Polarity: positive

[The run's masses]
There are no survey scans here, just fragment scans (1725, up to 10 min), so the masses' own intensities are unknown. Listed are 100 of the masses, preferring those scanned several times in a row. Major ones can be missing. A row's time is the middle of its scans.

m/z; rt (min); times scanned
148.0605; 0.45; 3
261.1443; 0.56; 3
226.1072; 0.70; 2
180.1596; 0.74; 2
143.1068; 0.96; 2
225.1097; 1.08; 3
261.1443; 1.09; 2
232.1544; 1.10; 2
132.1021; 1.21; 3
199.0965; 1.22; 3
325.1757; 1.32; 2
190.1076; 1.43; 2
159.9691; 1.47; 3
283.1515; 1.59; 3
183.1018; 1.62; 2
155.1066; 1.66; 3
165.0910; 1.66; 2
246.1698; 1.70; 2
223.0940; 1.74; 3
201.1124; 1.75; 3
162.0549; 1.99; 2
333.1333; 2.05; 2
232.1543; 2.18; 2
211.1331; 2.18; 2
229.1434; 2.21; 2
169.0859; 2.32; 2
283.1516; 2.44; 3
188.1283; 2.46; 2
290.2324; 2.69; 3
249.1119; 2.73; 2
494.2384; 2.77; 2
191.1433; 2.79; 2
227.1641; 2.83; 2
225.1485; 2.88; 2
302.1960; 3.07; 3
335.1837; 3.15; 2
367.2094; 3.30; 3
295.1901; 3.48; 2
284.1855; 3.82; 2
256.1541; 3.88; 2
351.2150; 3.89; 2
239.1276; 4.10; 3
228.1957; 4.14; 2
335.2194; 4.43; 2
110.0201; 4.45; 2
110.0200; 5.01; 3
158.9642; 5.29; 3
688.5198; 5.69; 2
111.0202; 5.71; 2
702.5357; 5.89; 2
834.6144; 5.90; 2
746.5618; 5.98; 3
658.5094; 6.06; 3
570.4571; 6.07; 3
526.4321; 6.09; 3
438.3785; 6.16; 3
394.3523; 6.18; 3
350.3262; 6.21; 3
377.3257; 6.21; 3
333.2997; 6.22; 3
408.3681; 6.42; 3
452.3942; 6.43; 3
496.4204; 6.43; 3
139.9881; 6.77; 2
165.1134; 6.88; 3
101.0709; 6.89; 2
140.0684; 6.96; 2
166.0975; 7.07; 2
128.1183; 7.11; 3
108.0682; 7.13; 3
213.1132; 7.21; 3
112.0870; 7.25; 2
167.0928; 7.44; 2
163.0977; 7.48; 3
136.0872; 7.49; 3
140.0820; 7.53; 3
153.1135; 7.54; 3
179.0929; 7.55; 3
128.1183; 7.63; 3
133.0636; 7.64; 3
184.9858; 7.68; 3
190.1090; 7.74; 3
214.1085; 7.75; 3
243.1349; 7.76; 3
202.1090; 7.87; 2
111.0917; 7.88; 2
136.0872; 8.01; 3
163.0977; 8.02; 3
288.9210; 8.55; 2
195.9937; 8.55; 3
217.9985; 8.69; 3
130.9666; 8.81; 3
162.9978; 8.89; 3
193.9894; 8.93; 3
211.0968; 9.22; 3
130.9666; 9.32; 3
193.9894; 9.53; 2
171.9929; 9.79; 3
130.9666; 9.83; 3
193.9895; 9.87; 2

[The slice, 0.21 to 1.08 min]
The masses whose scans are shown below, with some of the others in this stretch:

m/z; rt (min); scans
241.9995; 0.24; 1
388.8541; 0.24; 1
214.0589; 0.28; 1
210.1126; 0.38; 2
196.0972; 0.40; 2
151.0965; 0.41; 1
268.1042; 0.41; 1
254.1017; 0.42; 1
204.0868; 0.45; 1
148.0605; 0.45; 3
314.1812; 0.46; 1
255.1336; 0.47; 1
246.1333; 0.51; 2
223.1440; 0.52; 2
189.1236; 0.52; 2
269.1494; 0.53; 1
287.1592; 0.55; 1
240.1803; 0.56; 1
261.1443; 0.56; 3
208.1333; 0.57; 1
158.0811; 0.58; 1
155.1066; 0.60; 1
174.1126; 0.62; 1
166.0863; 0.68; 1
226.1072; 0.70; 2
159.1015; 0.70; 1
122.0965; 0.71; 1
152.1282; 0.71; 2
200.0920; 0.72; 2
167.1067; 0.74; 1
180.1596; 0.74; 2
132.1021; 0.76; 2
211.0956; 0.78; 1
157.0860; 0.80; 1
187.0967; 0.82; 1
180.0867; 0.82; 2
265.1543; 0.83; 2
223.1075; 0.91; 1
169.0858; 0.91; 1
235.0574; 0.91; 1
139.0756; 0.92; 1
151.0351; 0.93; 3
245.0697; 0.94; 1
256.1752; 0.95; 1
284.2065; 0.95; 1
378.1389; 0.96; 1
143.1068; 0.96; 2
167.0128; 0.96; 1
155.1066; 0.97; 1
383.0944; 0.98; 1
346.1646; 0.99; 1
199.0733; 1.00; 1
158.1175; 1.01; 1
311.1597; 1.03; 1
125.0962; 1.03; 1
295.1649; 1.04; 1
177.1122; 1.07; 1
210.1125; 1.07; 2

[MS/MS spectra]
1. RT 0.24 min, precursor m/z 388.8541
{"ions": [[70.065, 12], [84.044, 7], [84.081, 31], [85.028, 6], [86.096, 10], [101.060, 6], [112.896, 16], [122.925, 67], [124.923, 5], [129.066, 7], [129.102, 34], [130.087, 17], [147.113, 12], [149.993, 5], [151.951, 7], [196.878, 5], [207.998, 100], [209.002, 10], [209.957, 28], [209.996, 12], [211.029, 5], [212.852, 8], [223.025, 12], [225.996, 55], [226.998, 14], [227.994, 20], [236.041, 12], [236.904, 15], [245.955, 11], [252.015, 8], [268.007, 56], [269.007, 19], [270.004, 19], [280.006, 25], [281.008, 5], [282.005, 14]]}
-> Fragments with one fitting formula: 147.113 C6H15N2O2+, 130.087 C6H12NO2+, 129.102 C6H13N2O+, 129.066 C5H9N2O2+, 101.060 C5H9O2+, 86.096 C5H12N+, 85.028 C4H5O2+, 84.081 C5H10N+, 84.044 C4H6NO+, 70.065 C4H8N+. Possible markers: 84.081 (lysine or pipecolate immonium).

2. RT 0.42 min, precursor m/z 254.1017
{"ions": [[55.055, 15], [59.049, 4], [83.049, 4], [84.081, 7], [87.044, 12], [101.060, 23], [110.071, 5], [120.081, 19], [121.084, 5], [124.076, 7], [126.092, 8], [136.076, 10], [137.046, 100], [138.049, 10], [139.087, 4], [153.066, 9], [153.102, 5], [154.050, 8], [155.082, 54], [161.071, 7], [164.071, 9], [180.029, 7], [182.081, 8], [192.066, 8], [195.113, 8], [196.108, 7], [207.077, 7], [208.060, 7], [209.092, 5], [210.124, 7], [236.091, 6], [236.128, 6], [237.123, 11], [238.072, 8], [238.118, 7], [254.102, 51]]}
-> Tentative composition C12H16NO5+. A better scan would help confirm this.

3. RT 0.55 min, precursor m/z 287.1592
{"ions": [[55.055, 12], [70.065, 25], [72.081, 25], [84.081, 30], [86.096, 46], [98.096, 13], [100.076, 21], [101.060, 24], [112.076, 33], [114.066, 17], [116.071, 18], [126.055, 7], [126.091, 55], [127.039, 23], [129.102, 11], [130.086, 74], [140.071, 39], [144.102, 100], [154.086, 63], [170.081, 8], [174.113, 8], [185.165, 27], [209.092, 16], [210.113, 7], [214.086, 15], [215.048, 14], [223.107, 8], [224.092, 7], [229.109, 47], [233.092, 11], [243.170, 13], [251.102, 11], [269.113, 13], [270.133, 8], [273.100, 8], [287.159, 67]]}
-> Likely formula C13H22N2O5 ([M+H]+, ion C13H23N2O5+).
Fragment ions: 287.159 = C13H23N2O5+ (precursor) | 270.133 = C13H20NO5+ loss of NH3 | 243.170 = C12H23N2O3+ loss of CO2 | 224.092 = C11H14NO4+ | 223.107 = C11H15N2O3+ | 210.113 = C11H16NO3+ loss of C2H7NO2 | 209.092 = C10H13N2O3+ | 185.165 = C10H21N2O+ | 174.113 = C8H16NO3+ | 170.081 = C8H12NO3+ | 154.086 = C8H12NO2+ | 144.102 = C7H14NO2+ | 140.071 = C7H10NO2+ | 130.086 = C6H12NO2+ | 129.102 = C6H13N2O+ | 127.039 = C6H7O3+ | 126.091 = C7H12NO+ | 126.055 = C6H8NO2+ | 116.071 = C5H10NO2+ | 112.076 = C6H10NO+ | 101.060 = C5H9O2+ | 100.076 = C5H10NO+ | 98.096 = C6H12N+ | 86.096 = C5H12N+ | 84.081 = C5H10N+ | 72.081 = C4H10N+ | 70.065 = C4H8N+ | 55.055 = C4H7+

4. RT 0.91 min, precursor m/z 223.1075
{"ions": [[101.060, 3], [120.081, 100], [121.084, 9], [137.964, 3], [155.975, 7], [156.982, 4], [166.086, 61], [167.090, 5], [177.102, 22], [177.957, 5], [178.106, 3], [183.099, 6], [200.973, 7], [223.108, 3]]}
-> Putatively Glycyl-L-phenylalanine (C11H14N2O3, [M+H]+): C(=O)(CN)NC(Cc1ccccc1)C(=O)O. (Organic acids and derivatives / Carboxylic acids and derivatives).
Fragment ions: 223.108 = C11H15N2O3+ (precursor) | 177.102 = C10H13N2O+ loss of CH2O2 | 166.086 = C9H12NO2+ from *NC(Cc1ccccc1)C(=O)O | 120.081 = C8H10N+ phenylalanine immonium | 101.060 = C5H9O2+

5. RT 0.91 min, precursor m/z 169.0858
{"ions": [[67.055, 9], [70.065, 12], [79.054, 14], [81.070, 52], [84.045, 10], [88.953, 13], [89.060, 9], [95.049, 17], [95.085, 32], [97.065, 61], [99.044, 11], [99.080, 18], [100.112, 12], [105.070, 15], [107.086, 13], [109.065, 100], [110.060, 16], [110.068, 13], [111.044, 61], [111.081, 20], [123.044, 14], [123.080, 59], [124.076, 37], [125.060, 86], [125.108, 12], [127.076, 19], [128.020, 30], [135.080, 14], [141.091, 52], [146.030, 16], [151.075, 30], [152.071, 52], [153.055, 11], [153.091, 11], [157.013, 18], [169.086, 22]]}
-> Neutral losses: CO to 141.091, CH2O2 to 123.080, C2H4O2 to 109.065, C2H2O3 to 95.085. Fragments with one fitting formula: 153.091 C9H13O2+, 153.055 C8H9O3+, 141.091 C8H13O2+, 135.080 C9H11O+, 127.076 C7H11O2+, 125.060 C7H9O2+, 124.076 C7H10NO+, 123.080 C8H11O+, 123.044 C7H7O2+, 111.081 C7H11O+, 111.044 C6H7O2+, 110.060 C6H8NO+, 109.065 C7H9O+, 107.086 C8H11+, 105.070 C8H9+, 99.080 C6H11O+, 99.044 C5H7O2+, 97.065 C6H9O+, 95.085 C7H11+, 95.049 C6H7O+, 89.060 C4H9O2+, 81.070 C6H9+, 79.054 C6H7+, 67.055 C5H7+.

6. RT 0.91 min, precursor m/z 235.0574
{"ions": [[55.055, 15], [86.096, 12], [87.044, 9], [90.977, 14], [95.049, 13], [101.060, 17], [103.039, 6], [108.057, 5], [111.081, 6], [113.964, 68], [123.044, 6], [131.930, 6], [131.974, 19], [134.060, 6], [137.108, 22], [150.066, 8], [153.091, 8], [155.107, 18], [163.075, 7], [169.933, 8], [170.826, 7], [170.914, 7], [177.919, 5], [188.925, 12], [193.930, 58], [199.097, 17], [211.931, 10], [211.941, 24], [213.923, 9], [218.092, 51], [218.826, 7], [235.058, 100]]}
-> Reads as inorganic or metal-containing ion. A better scan would help confirm this.

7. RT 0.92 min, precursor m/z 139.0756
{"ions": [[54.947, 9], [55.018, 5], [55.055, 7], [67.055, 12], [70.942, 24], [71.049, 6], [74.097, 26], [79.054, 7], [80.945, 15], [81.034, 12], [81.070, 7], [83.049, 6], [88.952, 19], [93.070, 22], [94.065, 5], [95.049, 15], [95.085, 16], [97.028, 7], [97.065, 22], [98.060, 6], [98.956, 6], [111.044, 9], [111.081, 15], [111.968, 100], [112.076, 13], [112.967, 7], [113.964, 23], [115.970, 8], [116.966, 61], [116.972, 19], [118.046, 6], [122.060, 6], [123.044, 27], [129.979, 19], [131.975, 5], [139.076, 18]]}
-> Tentative composition C8H11O2+. This ion alone may not settle the call. Much of the strong signal is not assigned to this ion.

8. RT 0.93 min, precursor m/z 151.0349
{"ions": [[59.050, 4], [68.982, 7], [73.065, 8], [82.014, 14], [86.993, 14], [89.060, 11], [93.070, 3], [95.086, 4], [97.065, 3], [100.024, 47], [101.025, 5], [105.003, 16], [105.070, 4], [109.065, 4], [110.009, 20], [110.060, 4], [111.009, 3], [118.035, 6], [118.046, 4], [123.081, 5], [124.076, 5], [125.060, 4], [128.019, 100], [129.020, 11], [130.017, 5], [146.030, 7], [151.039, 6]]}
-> Probably not a sample metabolite as such: magnesium adduct ion, MgC5H7N2O2+.

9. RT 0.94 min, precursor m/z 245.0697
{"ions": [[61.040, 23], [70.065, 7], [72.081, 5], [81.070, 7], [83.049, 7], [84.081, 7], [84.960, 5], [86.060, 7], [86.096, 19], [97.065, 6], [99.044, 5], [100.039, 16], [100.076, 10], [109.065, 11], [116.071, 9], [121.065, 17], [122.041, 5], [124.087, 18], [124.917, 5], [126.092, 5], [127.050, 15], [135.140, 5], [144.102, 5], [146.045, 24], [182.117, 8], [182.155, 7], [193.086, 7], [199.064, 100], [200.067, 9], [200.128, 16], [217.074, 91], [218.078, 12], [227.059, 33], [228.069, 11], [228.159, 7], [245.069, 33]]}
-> Tentative composition C8H13N4O3S+. A better scan would help confirm this.
Fragment ions: 245.069 = C8H13N4O3S+ (precursor) | 217.074 = C7H13N4O2S+ loss of CO | 199.064 = C7H11N4OS+ loss of CH2O2 | 127.050 = C5H7N2O2+ | 124.087 = C6H10N3+ | 116.071 = C5H10NO2+ | 100.076 = C5H10NO+ | 100.039 = C4H6NO2+ | 99.044 = C5H7O2+ | 97.065 = C6H9O+ | 86.096 = C5H12N+ | 86.060 = C4H8NO+ | 84.081 = C5H10N+ | 83.049 = C5H7O+ | 81.070 = C6H9+ | 72.081 = C4H10N+ | 70.065 = C4H8N+

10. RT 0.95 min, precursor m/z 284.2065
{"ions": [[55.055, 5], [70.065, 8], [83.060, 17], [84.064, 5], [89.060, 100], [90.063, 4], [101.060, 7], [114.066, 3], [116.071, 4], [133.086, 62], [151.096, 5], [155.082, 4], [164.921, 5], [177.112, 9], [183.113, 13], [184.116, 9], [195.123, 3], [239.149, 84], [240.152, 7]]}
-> [M+NH4]+ of C12H26O6; best candidate, uncertain: 3,6,9,12,15-Pentaoxaheptadecan-1-ol, CCOCCOCCOCCOCCOCCO. Class: Organooxygen compounds.
Fragment ions: 239.149 = C10H23O6+ loss of C2H7N | 151.096 = C6H15O4+ | 133.086 = C6H13O3+ | 101.060 = C5H9O2+ | 89.060 = C4H9O2+ | 55.055 = C4H7+
Candidates for C12H26O6 [M+NH4]+, with the chance of each: 52% 3,6,9,12,15-Pentaoxaheptadecan-1-ol, CCOCCOCCOCCOCCOCCO | 48% none of these

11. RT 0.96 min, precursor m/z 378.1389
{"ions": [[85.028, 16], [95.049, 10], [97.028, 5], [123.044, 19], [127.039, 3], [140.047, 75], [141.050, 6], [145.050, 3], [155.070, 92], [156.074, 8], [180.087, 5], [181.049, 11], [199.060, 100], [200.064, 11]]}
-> [M+NH4]+ of C15H20O10: Glucosyringic acid, COc1cc(C(=O)O)cc(OC)c1OC1OC(CO)C(O)C(O)C1O, or an isomer much like it. Class: Tannins.
Fragment ions: 199.060 = C9H11O5+ | 181.049 = C9H9O4+ | 180.087 = C6H14NO5+ | 155.070 = C8H11O3+ | 140.047 = C7H8O3+• | 123.044 = C7H7O2+ | 97.028 = C5H5O2+ | 95.049 = C6H7O+ | 85.028 = C4H5O2+
Candidates for C15H20O10 [M+NH4]+, with the chance of each: 40% Glucosyringic acid, COc1cc(C(=O)O)cc(OC)c1OC1OC(CO)C(O)C(O)C1O | 12% Benzoic acid + 1O, 2MeO, O-Hex, COc1cc(C(=O)OC2OC(CO)C(O)C(O)C2O)cc(OC)c1O | 48% none of these

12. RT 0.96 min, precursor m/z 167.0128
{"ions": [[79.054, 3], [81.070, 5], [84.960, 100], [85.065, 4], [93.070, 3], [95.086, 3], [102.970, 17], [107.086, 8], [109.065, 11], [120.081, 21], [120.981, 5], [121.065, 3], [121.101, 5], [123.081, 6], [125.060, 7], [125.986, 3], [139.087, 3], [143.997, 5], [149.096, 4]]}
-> Probably not a sample metabolite as such: calcium adduct ion, CaC5H7N2O2+.

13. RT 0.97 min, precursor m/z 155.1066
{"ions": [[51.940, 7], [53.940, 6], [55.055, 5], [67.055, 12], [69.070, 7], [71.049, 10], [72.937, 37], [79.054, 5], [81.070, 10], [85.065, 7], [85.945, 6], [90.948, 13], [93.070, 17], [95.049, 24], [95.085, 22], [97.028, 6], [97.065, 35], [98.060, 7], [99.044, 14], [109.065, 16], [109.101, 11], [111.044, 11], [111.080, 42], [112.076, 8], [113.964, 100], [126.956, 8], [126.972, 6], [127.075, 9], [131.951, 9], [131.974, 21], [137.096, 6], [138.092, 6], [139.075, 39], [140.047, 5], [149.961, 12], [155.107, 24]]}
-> Likely formula C9H14O2 ([M+H]+, ion C9H15O2+).
Fragment ions: 155.107 = C9H15O2+ (precursor) | 139.075 = C8H11O2+ loss of CH4 | 137.096 = C9H13O+ loss of H2O | 127.075 = C7H11O2+ loss of C2H4 | 111.080 = C7H11O+ loss of C2H4O | 111.044 = C6H7O2+ loss of C3H8 | 109.101 = C8H13+ loss of CH2O2 | 109.065 = C7H9O+ loss of C2H6O | 99.044 = C5H7O2+ loss of C4H8 | 97.065 = C6H9O+ loss of C3H6O | 97.028 = C5H5O2+ loss of C4H10 | 95.085 = C7H11+ loss of C2H4O2 | 95.049 = C6H7O+ loss of C3H8O | 93.070 = C7H9+ loss of C2H6O2 | 85.065 = C5H9O+ loss of C4H6O | 81.070 = C6H9+ loss of C3H6O2 | 79.054 = C6H7+ loss of C3H8O2 | 71.049 = C4H7O+ loss of C5H8O | 69.070 = C5H9+ loss of C4H6O2 | 67.055 = C5H7+ loss of C4H8O2 | 55.055 = C4H7+

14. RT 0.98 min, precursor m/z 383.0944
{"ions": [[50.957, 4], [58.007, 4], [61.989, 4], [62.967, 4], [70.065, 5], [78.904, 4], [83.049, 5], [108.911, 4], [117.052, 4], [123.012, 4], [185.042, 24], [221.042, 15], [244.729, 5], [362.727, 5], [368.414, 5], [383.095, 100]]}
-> Elutes with scan 11, and the two masses fit one molecule, C15H20O10, as [M+NH4]+ there and [M+Na]+ here. Without that clue: Neutral losses: C6H10O5 to 221.042. Fragments with one fitting formula: 83.049 C5H7O+, 70.065 C4H8N+. Possible markers: 70.065 (proline immonium).

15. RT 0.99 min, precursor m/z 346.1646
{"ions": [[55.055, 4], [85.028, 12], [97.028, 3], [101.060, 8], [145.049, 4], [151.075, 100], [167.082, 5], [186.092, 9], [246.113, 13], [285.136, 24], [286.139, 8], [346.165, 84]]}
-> Tentative composition C19H24NO5+.
Fragment ions: 346.165 = C19H24NO5+ (precursor) | 285.136 = C17H19NO3+• | 246.113 = C14H16NO3+ | 186.092 = C12H12NO+ | 151.075 = C9H11O2+ | 101.060 = C5H9O2+ | 85.028 = C4H5O2+ | 55.055 = C4H7+

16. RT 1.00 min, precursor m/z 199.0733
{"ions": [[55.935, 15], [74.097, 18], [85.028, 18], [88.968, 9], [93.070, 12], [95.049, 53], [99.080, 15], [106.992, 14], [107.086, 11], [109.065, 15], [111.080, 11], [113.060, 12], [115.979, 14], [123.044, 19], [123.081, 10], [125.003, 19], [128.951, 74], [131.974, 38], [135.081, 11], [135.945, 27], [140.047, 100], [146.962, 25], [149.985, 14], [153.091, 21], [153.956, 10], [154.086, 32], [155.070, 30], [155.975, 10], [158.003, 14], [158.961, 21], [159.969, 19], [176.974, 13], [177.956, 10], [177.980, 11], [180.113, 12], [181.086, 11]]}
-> Probably not a sample metabolite as such: calcium adduct ion, CaC5H16N2O2Na+. A better scan would help confirm this.

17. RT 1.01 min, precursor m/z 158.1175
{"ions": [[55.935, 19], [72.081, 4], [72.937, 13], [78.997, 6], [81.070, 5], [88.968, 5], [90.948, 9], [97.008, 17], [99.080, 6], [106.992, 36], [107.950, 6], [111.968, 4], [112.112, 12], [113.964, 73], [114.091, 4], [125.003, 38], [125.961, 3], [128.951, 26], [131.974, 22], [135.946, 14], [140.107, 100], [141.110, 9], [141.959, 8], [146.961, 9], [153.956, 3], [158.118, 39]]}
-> The ion is C8H16NO2+. Much of the strong signal is not assigned to this ion.

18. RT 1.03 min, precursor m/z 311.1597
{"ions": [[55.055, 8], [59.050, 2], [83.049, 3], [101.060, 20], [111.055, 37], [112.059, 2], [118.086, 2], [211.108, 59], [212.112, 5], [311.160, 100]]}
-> Tentative composition C15H23N2O5+. A better scan would help confirm this.
Fragment ions: 311.160 = C15H23N2O5+ (precursor) | 211.108 = C10H15N2O3+ | 111.055 = C5H7N2O+ | 101.060 = C5H9O2+ | 83.049 = C5H7O+ | 55.055 = C4H7+

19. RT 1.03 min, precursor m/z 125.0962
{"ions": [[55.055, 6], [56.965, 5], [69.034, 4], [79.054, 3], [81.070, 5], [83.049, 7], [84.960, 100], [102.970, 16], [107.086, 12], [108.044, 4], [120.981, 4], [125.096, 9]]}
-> Likely formula C8H12O ([M+H]+, ion C8H13O+). Much of the strong signal is not assigned to this ion.

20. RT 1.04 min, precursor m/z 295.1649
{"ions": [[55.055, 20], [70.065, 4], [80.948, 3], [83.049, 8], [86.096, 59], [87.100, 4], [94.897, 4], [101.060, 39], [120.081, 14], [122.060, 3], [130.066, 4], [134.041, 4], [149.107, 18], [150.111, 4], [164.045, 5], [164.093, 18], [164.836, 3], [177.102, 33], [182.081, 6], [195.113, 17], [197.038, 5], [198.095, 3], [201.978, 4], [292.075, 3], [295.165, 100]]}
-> Likely formula C15H22N2O4 ([M+H]+, ion C15H23N2O4+). Class: Carboxylic acids and derivatives.
Fragment ions: 295.165 = C15H23N2O4+ (precursor) | 195.113 = C10H15N2O2+ | 182.081 = C9H12NO3+ | 177.102 = C10H13N2O+ | 149.107 = C9H13N2+ | 130.066 = C9H8N+ | 122.060 = C7H8NO+ | 120.081 = C8H10N+ | 101.060 = C5H9O2+ | 86.096 = C5H12N+ | 83.049 = C5H7O+ | 70.065 = C4H8N+ | 55.055 = C4H7+
Candidates for C15H22N2O4 [M+H]+, with the chance of each: 17% H-Leu-Tyr-OH, CC(C)CC(N)C(=O)NC(Cc1ccc(O)cc1)C(=O)O | 10% Ile-Tyr, CCC(C)C(N)C(=O)NC(Cc1ccc(O)cc1)C(=O)O | 73% none of these

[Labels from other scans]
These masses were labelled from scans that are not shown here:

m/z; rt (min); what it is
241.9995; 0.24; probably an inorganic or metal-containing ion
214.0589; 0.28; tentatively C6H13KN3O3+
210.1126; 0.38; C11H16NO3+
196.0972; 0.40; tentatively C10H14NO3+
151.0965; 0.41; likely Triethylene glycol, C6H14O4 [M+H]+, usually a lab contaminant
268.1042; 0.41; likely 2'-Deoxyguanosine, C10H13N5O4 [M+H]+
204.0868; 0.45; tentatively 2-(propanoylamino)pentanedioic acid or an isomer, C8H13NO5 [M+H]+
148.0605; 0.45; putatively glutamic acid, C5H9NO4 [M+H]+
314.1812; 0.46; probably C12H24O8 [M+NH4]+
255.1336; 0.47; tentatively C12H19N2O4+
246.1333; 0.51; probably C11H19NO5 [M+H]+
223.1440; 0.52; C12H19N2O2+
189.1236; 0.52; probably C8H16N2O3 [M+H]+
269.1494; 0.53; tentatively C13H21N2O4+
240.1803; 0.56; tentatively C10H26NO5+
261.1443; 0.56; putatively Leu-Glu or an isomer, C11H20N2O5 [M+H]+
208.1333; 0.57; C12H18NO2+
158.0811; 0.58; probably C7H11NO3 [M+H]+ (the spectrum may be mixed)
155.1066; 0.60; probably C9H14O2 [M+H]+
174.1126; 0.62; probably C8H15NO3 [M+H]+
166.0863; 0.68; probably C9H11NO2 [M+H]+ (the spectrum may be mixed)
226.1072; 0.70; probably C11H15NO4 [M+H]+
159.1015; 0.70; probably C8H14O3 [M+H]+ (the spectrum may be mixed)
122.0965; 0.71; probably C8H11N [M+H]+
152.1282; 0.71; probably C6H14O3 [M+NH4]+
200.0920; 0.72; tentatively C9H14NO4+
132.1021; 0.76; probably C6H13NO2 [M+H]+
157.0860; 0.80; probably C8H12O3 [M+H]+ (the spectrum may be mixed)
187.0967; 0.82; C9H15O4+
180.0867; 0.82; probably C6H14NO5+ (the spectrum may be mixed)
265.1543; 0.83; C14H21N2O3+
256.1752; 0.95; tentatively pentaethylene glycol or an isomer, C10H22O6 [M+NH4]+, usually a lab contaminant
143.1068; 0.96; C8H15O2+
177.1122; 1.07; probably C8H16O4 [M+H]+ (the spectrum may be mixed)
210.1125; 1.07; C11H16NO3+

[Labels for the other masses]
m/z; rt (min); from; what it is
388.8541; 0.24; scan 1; unknown
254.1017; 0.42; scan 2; tentatively C12H16NO5+
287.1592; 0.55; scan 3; probably C13H22N2O5 [M+H]+
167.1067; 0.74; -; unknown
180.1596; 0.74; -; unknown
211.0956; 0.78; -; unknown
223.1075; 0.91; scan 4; putatively Glycyl-L-phenylalanine, C11H14N2O3 [M+H]+
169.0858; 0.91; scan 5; unknown
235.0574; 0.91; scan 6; probably an inorganic or metal-containing ion
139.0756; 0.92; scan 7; tentatively C8H11O2+ (the spectrum may be mixed)
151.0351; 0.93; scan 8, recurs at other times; probably a magnesium adduct ion (perhaps background, or a peak's tail)
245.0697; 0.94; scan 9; tentatively C8H13N4O3S+
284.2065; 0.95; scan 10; tentatively 3,6,9,12,15-Pentaoxaheptadecan-1-ol, C12H26O6 [M+NH4]+, usually a lab contaminant
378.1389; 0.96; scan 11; Glucosyringic acid or an isomer, C15H20O10 [M+NH4]+
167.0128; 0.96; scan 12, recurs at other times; probably a calcium adduct ion (perhaps background, or a peak's tail)
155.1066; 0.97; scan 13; probably C9H14O2 [M+H]+
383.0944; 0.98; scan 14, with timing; probably [M+Na]+ of the molecule that gives 378.1389 (Glucosyringic acid or an isomer)
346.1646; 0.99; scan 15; tentatively C19H24NO5+
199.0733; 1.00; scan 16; probably a calcium adduct ion
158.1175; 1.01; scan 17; probably C8H16NO2+ (the spectrum may be mixed)
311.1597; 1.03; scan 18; tentatively C15H23N2O5+
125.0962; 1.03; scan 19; probably C8H12O [M+H]+ (the spectrum may be mixed)
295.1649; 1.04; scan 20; probably C15H22N2O4 [M+H]+

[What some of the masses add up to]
- At 0.96 min, 2 masses probably come from one molecule, Glucosyringic acid or an isomer (C15H20O10): 378.1389 [M+NH4]+ and 383.0944 [M+Na]+.